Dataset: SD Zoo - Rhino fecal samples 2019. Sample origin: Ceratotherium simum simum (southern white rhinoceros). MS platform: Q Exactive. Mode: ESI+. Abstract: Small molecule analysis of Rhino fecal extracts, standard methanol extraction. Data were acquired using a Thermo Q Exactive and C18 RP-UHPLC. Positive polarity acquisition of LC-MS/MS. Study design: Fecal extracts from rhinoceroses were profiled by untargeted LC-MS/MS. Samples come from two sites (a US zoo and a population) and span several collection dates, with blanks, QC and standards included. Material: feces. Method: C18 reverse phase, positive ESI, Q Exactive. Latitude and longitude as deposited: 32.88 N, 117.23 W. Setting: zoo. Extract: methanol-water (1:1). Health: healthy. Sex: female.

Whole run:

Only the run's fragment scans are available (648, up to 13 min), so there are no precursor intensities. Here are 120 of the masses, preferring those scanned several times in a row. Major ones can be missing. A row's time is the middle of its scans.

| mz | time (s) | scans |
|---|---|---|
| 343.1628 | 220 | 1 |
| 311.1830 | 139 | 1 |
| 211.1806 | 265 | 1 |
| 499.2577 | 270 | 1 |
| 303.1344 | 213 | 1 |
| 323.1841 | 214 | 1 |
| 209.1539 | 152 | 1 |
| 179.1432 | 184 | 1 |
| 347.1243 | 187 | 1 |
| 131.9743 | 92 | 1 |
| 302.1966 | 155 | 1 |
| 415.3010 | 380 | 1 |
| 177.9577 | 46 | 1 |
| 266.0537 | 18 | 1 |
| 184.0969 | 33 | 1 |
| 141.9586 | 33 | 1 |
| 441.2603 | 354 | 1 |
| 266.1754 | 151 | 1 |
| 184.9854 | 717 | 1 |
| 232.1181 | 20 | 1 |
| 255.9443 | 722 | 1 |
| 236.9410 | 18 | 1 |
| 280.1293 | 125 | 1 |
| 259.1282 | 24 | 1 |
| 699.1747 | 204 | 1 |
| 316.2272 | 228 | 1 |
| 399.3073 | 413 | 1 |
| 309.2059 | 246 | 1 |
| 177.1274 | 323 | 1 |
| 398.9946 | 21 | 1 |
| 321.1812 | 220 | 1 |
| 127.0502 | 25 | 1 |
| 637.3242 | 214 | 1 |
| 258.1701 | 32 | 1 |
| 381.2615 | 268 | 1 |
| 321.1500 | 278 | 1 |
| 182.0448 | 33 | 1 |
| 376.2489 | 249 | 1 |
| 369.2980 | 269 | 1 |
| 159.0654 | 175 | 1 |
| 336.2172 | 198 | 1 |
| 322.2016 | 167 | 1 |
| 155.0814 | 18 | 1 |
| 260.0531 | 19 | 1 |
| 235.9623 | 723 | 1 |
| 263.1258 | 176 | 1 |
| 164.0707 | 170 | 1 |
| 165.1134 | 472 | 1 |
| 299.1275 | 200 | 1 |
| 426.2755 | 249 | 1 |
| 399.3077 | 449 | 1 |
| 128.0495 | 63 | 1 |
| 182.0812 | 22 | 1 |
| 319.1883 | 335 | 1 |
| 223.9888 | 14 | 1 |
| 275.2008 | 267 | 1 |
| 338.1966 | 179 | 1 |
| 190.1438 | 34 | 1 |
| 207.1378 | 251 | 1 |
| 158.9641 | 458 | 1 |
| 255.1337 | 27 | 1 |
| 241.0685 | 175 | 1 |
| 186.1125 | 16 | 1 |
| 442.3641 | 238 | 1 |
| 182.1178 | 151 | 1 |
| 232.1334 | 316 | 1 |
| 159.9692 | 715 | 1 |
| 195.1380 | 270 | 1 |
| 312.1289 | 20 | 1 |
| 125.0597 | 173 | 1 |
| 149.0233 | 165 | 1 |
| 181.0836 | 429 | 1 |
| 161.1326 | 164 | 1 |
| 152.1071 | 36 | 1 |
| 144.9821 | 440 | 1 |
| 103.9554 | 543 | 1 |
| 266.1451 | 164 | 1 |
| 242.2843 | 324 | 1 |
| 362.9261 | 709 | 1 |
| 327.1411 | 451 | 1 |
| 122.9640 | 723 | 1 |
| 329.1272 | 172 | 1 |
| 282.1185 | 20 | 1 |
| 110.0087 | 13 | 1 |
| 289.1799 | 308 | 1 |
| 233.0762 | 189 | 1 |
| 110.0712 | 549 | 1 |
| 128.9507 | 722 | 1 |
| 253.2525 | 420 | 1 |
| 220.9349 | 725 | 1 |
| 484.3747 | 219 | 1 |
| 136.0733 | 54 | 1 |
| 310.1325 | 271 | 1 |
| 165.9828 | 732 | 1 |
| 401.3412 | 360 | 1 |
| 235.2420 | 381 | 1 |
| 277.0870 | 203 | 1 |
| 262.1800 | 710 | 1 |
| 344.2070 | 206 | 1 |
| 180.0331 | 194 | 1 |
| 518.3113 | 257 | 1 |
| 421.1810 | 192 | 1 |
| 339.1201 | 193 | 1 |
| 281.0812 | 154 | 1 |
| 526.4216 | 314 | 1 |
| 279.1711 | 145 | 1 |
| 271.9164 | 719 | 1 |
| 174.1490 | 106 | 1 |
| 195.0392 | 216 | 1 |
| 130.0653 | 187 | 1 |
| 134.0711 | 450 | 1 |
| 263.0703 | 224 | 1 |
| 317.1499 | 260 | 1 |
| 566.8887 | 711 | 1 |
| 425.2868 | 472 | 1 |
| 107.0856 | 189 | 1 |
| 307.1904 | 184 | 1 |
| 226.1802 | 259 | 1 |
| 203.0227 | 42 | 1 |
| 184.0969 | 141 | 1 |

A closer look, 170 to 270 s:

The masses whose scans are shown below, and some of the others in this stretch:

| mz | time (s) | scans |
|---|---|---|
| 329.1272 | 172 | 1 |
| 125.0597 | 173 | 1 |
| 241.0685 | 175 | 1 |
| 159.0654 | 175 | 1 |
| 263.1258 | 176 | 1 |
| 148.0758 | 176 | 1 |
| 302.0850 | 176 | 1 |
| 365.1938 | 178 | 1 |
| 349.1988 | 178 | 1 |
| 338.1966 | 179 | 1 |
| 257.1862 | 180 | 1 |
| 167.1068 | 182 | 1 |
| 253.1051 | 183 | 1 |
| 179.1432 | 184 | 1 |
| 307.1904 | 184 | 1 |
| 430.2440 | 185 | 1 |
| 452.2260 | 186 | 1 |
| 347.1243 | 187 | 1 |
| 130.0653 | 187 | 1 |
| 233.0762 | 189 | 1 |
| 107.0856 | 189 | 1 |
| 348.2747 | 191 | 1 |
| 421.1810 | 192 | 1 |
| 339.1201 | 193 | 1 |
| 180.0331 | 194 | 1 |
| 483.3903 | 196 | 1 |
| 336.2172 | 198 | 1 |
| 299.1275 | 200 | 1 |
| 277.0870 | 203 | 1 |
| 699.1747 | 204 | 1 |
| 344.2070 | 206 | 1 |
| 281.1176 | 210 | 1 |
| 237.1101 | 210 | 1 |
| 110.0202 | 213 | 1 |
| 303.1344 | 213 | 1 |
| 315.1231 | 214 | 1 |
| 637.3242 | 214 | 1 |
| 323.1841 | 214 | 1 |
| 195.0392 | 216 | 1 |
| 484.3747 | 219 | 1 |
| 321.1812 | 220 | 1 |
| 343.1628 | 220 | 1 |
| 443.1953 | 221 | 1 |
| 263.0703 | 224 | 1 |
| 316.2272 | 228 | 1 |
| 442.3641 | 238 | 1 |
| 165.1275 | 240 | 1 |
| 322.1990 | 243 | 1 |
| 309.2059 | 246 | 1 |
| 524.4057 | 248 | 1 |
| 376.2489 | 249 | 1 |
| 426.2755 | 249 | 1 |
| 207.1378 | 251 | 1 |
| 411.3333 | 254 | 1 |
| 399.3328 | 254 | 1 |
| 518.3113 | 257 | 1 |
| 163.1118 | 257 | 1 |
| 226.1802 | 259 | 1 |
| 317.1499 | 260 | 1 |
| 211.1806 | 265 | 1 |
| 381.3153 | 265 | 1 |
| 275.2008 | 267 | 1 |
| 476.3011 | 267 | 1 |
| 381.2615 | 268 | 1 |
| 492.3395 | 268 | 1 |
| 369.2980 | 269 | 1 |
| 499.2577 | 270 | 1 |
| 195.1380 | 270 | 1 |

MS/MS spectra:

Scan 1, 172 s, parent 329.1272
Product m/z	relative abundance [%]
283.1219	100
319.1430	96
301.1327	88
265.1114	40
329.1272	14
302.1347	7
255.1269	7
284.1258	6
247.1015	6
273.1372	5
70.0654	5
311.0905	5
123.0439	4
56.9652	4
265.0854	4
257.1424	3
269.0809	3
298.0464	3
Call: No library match. Formula: undetermined. Neutral losses: CO to 301.1327, CH2O2 to 283.1219, CH2O2 + H2O to 265.1114. Low-mass fragments fit 70.0654 C4H8N+.

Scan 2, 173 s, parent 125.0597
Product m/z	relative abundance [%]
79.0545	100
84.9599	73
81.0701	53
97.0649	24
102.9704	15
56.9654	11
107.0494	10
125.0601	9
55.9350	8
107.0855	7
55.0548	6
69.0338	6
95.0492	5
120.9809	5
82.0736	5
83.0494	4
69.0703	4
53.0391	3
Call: Ion formula probably C7H9O2+. Confidence 0.51.
Annotated peaks:
  55.0548 C4H7+ (loss of C3H2O2)
  69.0338 C4H5O+ (loss of C3H4O)
  79.0545 C6H7+ (loss of CH2O2)
  81.0701 C6H9+ (loss of CO2)
  83.0494 C5H7O+ (loss of C2H2O)
  95.0492 C6H7O+ (loss of CH2O)
  97.0649 C6H9O+ (loss of CO)
  107.0494 C7H7O+ (loss of H2O)
  125.0601 precursor

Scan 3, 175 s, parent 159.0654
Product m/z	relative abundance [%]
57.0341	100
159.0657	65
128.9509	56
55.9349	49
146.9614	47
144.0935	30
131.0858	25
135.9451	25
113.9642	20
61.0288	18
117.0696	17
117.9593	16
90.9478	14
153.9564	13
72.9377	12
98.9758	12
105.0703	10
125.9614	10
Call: Ion formula probably C7H11O4+. May be an in-source fragment.

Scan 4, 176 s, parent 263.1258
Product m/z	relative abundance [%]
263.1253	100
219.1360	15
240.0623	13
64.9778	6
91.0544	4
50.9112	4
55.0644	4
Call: C13H20NaO4+; most likely C13H20O4 as [M+Na]+. No structure assigned.

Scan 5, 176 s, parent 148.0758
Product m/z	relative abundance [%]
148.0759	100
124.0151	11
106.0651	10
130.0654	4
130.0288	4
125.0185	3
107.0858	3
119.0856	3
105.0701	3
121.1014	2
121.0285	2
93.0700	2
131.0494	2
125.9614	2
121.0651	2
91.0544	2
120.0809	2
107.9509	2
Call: The ion is C9H10NO+.

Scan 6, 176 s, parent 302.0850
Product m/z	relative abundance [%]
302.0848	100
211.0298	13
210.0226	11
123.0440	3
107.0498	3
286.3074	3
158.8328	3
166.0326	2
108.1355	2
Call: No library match. Candidate ion formulas, none certain: C16H16NO3S+ 0.89. The first would be C16H15NO3S as [M+H]+. Assuming C16H16NO3S+: assigned ions: 210.0226 C9H8NO3S+, 166.0326 C8H8NOS+, 123.0440 C7H7O2+, 107.0498 C7H7O+.

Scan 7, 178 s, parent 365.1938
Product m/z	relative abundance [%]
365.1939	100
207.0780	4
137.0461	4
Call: Ion formula probably C18H30NaO6+. This scan alone may not settle the call.

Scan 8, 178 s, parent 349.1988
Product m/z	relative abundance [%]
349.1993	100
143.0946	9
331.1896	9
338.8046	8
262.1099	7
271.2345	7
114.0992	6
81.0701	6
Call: Ion formula probably C18H30NaO5+. This scan alone may not settle the call.

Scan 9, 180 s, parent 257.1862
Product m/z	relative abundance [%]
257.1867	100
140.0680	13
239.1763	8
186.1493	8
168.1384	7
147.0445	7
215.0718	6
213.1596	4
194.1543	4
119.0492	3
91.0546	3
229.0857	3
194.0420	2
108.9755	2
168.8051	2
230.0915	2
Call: The ion is C13H25N2O3+. Confidence 0.91.
Annotated peaks:
  91.0546 C7H7+
  119.0492 C8H7O+
  168.1384 C10H18NO+ (loss of C3H7NO2)
  186.1493 C10H20NO2+ (loss of C3H5NO)
  194.1543 C12H20NO+ (loss of CH5NO2)
  213.1596 C11H21N2O2+ (loss of C2H4O)
  239.1763 C13H23N2O2+ (loss of H2O)
  257.1867 precursor

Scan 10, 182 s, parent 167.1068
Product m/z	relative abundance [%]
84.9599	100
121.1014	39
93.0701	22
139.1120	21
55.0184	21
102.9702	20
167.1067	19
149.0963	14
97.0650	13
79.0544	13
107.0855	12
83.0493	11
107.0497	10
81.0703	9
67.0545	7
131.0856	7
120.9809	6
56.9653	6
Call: The ion is C10H15O2+. Confidence 0.99.
Annotated peaks:
  55.0184 C3H3O+
  67.0545 C5H7+
  79.0544 C6H7+ (loss of C4H8O2)
  81.0703 C6H9+ (loss of C4H6O2)
  83.0493 C5H7O+ (loss of C5H8O)
  93.0701 C7H9+ (loss of C3H6O2)
  97.0650 C6H9O+ (loss of C4H6O)
  107.0497 C7H7O+ (loss of C3H8O)
  107.0855 C8H11+ (loss of C2H4O2)
  121.1014 C9H13+ (loss of CH2O2)
  131.0856 C10H11+ (loss of 2 H2O)
  139.1120 C9H15O+ (loss of CO)
  149.0963 C10H13O+ (loss of H2O)
  167.1067 precursor

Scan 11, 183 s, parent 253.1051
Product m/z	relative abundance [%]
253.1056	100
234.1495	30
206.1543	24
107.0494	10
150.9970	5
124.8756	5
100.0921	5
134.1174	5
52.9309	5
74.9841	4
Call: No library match. Formula: undetermined. Low-mass fragments fit 134.1174 C6H16NO2+.

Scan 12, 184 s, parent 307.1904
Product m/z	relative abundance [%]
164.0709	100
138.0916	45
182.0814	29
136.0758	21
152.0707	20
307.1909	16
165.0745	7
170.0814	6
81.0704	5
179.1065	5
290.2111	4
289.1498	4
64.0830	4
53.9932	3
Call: Ion formula probably C18H27O4+. This scan alone may not settle the call. Much of the strong signal is not assigned to this ion.

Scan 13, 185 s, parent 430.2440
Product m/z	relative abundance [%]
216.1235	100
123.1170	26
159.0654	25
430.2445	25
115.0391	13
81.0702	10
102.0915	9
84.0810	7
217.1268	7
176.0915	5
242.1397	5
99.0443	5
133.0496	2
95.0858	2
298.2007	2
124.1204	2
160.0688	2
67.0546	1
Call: [M+H]+ of C21H35NO8, probably COC(=O)CCC(=O)OCCN1C(C)(C)CC(OC(=O)CCC(=O)OC)CC1(C)C. Confidence 0.78. Likely class: Carboxylic acids and derivatives.
Annotated peaks:
  81.0702 C6H9+
  84.0810 C5H10N+ tetrahydropyridinium (piperidine type)
  99.0443 C5H7O2+
  102.0915 C5H12NO+
  115.0391 C5H7O3+ from *C(=O)CCC(=O)OC
  123.1170 C9H15+
  159.0654 C7H11O4+ from *CCOC(=O)CCC(=O)OC
  176.0915 C7H14NO4+
  216.1235 C10H18NO4+
  242.1397 C12H20NO4+
  430.2445 precursor
Structure candidates for C21H35NO8 [M+H]+, most likely first:
  0.78 COC(=O)CCC(=O)OCCN1C(C)(C)CC(OC(=O)CCC(=O)OC)CC1(C)C
  0.22 not listed

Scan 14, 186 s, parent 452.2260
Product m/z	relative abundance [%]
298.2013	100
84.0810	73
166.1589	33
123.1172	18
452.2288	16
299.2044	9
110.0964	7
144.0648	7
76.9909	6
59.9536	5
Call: Appears at about the same time as scan 13, and the two masses fit one molecule, C21H35NO8, as [M+H]+ there and [M+Na]+ here. [M+Na]+ of C21H35NO8; best candidate, uncertain: COC(=O)CCC(=O)OCCN1C(C)(C)CC(OC(=O)CCC(=O)OC)CC1(C)C. Confidence 0.52.
Annotated peaks:
  84.0810 C5H10N+
  110.0964 C7H12N+
  123.1172 C9H15+
  144.0648 C6H10NO3+
  166.1589 C11H20N+
  298.2013 C16H28NO4+
  452.2288 precursor
Structure candidates for C21H35NO8 [M+Na]+, most likely first:
  0.52 COC(=O)CCC(=O)OCCN1C(C)(C)CC(OC(=O)CCC(=O)OC)CC1(C)C
  0.48 not listed

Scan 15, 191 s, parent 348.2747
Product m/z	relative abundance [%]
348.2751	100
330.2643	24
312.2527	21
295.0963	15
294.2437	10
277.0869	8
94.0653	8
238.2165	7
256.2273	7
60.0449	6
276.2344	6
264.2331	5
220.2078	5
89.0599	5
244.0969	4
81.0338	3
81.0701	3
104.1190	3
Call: C18H38NO5+; most likely C18H37NO5 as [M+H]+. No structure assigned. Confidence 0.96.
Annotated peaks:
  60.0449 C2H6NO+
  81.0338 C5H5O+
  81.0701 C6H9+
  94.0653 C6H8N+
  238.2165 C15H28NO+
  256.2273 C15H30NO2+ (loss of C3H8O3)
  264.2331 C17H30NO+
  294.2437 C18H32NO2+ (loss of 3 H2O)
  312.2527 C18H34NO3+ (loss of 2 H2O)
  330.2643 C18H36NO4+ (loss of H2O)
  348.2751 precursor
Structure candidates for C18H37NO5 [M+H]+, most likely first:
  0.18 OCCCCCCCCCCCCC(O)C1NC(CO)C(O)C1O
  0.13 Broussonetine M, OCCCC(O)CCCCCCCCCC1NC(CO)C(O)C1O
  0.08 OCCCCC(O)CCCCCCCCC1NC(CO)C(O)C1O
  0.61 not listed

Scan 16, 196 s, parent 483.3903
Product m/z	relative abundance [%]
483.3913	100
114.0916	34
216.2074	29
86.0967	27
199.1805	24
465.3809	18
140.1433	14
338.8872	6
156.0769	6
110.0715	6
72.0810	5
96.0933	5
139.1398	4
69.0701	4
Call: C26H51N4O4+; most likely C26H50N4O4 as [M+H]+. No structure assigned. Confidence 0.72.
Annotated peaks:
  69.0701 C5H9+
  72.0810 C4H10N+
  86.0967 C5H12N+
  110.0715 C5H8N3+
  114.0916 C6H12NO+
  140.1433 C9H18N+
  156.0769 C6H10N3O2+
  199.1805 C11H23N2O+
  216.2074 C11H26N3O+
  465.3809 C26H49N4O3+ (loss of H2O)
  483.3913 precursor

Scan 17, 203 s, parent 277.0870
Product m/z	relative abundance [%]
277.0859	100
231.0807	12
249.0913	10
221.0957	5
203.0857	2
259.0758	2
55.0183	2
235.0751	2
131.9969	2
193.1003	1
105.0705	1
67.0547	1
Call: C18H13O3+; most likely C18H12O3 as [M+H]+. No structure assigned. Confidence 0.77.
Annotated peaks:
  55.0183 C3H3O+
  203.0857 C16H11+ (loss of C2H2O3)
  221.0957 C16H13O+ (loss of C2O2)
  231.0807 C17H11O+ (loss of CH2O2)
  235.0751 C16H11O2+ (loss of C2H2O)
  249.0913 C17H13O2+ (loss of CO)
  259.0758 C18H11O2+ (loss of H2O)
  277.0859 precursor
Structure candidates for C18H12O3 [M+H]+, most likely first:
  0.25 Tanshinone I, Cc1coc2c1C(=O)C(=O)c1c-2ccc2c(C)cccc12
  0.75 not listed

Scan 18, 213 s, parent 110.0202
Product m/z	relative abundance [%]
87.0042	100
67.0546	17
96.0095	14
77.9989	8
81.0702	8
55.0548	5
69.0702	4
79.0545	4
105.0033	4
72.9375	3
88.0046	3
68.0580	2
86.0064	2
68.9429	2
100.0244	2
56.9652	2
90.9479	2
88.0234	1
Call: Reads as inorganic or metal-containing ion. This scan alone may not settle the call. Confidence 0.90.

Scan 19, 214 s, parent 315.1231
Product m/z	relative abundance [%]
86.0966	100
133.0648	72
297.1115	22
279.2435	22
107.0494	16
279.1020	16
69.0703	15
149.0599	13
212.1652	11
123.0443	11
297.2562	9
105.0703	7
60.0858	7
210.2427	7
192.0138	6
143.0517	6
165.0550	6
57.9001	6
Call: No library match. Formula: undetermined. Neutral losses: H2O to 297.1115, 2 H2O to 279.1020. Low-mass fragments fit 123.0443 C7H7O2+, 107.0494 C7H7O+, 105.0703 C8H9+, 86.0966 C5H12N+, 69.0703 C5H9+. Commonly read as 86.0966 (leucine or isoleucine immonium), though other structures fit.

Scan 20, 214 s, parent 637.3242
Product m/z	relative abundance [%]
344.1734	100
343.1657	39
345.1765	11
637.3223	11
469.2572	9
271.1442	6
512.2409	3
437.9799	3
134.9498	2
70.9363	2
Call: Ion formula probably C34H45N4O8+. This ion alone may not settle the call. Confidence 0.71.
Annotated peaks:
  271.1442 C16H19N2O2+
  343.1657 C19H23N2O4+
  344.1734 C19H24N2O4+•
  637.3223 precursor

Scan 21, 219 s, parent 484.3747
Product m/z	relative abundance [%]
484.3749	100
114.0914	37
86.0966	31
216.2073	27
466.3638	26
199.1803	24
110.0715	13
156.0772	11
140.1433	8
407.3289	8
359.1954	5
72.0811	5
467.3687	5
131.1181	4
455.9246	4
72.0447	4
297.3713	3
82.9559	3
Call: Ion formula probably C26H50N3O5+. Confidence 0.51.
Annotated peaks:
  72.0447 C3H6NO+
  72.0811 C4H10N+
  86.0966 C5H12N+
  110.0715 C5H8N3+
  114.0914 C6H12NO+
  131.1181 C6H15N2O+
  140.1433 C9H18N+
  156.0772 C6H10N3O2+
  199.1803 C11H23N2O+
  216.2073 C11H26N3O+
  466.3638 C26H48N3O4+ (loss of H2O)
  484.3749 precursor

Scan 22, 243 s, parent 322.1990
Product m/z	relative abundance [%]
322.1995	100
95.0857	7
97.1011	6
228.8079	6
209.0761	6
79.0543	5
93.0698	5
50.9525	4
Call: [M+Na]+ of C16H29NO4; a weak lead is 3-hydroxy-C12 homoserine lactone, CCCCCCCCCC(O)CC(=O)NC1CCOC1=O or something close to it. Confidence 0.57.
Annotated peaks:
  79.0543 C6H7+
  93.0698 C7H9+
  95.0857 C7H11+
  97.1011 C7H13+
  322.1995 precursor

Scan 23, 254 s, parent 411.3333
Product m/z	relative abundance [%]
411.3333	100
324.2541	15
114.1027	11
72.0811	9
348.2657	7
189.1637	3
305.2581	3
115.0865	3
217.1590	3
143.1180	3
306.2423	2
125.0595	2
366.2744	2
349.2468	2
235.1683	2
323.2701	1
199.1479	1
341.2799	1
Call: C22H43N4O3+; most likely C22H42N4O3 as [M+H]+. No structure assigned. Confidence 0.73.
Annotated peaks:
  72.0811 C4H10N+
  114.1027 C5H12N3+
  115.0865 C5H11N2O+
  125.0595 C7H9O2+
  143.1180 C7H15N2O+
  189.1637 C14H21+
  199.1479 C15H19+
  217.1590 C15H21O+
  235.1683 C13H21N3O+•
  305.2581 C19H33N2O+
  306.2423 C19H32NO2+
  323.2701 C19H35N2O2+ (loss of C3H8N2O)
  324.2541 C19H34NO3+ (loss of C3H9N3)
  341.2799 C19H37N2O3+ (loss of C3H6N2)
  348.2657 C20H34N3O2+
  366.2744 C20H36N3O3+ (loss of C2H7N)
  411.3333 precursor

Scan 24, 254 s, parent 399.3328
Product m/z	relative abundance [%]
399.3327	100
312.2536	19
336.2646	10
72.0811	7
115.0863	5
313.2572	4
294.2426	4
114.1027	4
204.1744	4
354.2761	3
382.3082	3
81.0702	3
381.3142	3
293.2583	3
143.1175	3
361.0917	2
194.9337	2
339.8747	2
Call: C21H43N4O3+; most likely C21H42N4O3 as [M+H]+. No structure assigned. Confidence 0.85.
Annotated peaks:
  72.0811 C4H10N+
  81.0702 C6H9+
  114.1027 C5H12N3+
  115.0863 C5H11N2O+
  143.1175 C7H15N2O+
  204.1744 C14H22N+
  293.2583 C18H33N2O+
  294.2426 C18H32NO2+
  312.2536 C18H34NO3+ (loss of C3H9N3)
  336.2646 C19H34N3O2+
  354.2761 C19H36N3O3+ (loss of C2H7N)
  399.3327 precursor

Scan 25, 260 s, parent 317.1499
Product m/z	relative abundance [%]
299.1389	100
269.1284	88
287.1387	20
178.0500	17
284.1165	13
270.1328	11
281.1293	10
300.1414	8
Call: The ion is C17H21N2O4+. Confidence 0.98.
Annotated peaks:
  178.0500 C9H8NO3+
  269.1284 C16H17N2O2+ (loss of CH4O2)
  281.1293 C17H17N2O2+ (loss of 2 H2O)
  284.1165 C16H16N2O3+•
  287.1387 C16H19N2O3+ (loss of CH2O)
  299.1389 C17H19N2O3+ (loss of H2O)

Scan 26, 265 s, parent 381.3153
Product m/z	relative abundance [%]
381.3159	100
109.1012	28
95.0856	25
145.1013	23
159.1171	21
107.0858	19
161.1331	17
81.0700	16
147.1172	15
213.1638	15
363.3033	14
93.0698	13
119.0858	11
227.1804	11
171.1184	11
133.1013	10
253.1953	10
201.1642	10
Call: The ion is C27H41O+. Confidence 1.00. Likely class: Steroids and steroid derivatives.
Annotated peaks:
  81.0700 C6H9+
  93.0698 C7H9+
  95.0856 C7H11+
  107.0858 C8H11+
  109.1012 C8H13+
  119.0858 C9H11+
  133.1013 C10H13+
  145.1013 C11H13+
  147.1172 C11H15+
  159.1171 C12H15+
  161.1331 C12H17+
  201.1642 C15H21+
  213.1638 C16H21+
  227.1804 C17H23+
  253.1953 C19H25+
  381.3159 precursor

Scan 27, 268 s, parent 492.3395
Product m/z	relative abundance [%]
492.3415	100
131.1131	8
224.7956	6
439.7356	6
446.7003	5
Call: Ion formula probably C25H47N3NaO5+. This ion alone may not settle the call.

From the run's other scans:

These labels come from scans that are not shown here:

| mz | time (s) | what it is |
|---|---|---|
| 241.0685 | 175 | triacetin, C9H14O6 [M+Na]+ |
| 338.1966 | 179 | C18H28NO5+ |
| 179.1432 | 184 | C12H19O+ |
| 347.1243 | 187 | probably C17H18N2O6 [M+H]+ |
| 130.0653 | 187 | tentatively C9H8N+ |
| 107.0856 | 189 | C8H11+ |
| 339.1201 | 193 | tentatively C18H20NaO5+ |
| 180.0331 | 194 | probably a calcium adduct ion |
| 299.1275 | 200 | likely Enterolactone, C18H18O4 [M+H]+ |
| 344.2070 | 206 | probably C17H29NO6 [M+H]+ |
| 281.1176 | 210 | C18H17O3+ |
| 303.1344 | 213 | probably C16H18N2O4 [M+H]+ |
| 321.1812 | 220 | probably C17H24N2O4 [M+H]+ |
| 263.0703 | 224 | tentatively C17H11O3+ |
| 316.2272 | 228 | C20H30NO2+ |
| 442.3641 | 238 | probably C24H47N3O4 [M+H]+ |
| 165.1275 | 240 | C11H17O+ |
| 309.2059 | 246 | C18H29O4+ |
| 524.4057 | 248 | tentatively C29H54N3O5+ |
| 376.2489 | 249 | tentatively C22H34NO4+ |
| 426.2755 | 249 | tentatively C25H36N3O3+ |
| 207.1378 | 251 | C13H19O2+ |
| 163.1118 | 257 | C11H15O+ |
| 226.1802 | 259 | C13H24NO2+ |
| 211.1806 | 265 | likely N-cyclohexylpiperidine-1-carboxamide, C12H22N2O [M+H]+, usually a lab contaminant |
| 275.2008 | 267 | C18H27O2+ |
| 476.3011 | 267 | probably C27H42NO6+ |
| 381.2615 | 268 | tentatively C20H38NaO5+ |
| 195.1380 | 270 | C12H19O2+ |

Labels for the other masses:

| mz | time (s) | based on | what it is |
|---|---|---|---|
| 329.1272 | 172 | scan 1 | no label |
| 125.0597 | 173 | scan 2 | tentatively C7H9O2+ |
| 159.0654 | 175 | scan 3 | tentatively C7H11O4+ |
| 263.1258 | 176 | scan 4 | probably C13H20O4 [M+Na]+ |
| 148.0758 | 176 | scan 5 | probably C9H10NO+ |
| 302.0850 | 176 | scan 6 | no label |
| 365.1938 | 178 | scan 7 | tentatively C18H30NaO6+ |
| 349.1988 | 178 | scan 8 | tentatively C18H30NaO5+ |
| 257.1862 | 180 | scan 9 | C13H25N2O3+ |
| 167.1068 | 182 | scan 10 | C10H15O2+ |
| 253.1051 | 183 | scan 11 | no label |
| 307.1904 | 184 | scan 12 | tentatively C18H27O4+ (the spectrum may be mixed) |
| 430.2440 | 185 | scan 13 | likely COC(=O)CCC(=O)OCCN1C(C)(C)CC(OC(=O)CCC(=O)OC)CC1(C)C, C21H35NO8 [M+H]+, usually a lab contaminant |
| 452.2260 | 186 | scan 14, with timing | probably [M+Na]+ of the molecule that gives 430.2440 (C21H35NO8), usually a lab contaminant |
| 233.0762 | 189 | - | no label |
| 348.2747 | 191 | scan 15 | probably C18H37NO5 [M+H]+ |
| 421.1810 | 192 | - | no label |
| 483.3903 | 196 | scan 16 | probably C26H50N4O4 [M+H]+ |
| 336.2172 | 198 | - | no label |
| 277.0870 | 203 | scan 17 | probably C18H12O3 [M+H]+ |
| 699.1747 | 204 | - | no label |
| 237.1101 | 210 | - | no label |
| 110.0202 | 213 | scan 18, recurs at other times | probably an inorganic or metal-containing ion (perhaps background, or a peak's tail) |
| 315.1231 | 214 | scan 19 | no label |
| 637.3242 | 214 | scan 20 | tentatively C34H45N4O8+ |
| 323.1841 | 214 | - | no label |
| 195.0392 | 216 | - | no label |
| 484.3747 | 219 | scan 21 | tentatively C26H50N3O5+ |
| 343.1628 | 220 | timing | probably [M+Na]+ of the molecule that gives 321.1812 (C17H24N2O4) |
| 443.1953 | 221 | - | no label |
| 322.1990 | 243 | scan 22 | tentatively 3-hydroxy-C12 homoserine lactone or an isomer, C16H29NO4 [M+Na]+ |
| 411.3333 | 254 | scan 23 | probably C22H42N4O3 [M+H]+ |
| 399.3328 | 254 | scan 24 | probably C21H42N4O3 [M+H]+ |
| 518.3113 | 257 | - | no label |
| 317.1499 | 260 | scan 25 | C17H21N2O4+ |
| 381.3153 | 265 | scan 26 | C27H41O+ |
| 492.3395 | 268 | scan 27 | tentatively C25H47N3NaO5+ |
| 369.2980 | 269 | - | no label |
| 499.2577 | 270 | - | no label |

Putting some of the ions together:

- At 185 s, 2 masses probably come from one molecule, likely COC(=O)CCC(=O)OCCN1C(C)(C)CC(OC(=O)CCC(=O)OC)CC1(C)C (C21H35NO8), usually a lab contaminant: 430.2440 [M+H]+ and 452.2260 [M+Na]+.
- At 220 s, 2 masses probably come from one molecule, C17H24N2O4: 321.1812 [M+H]+ and 343.1628 [M+Na]+.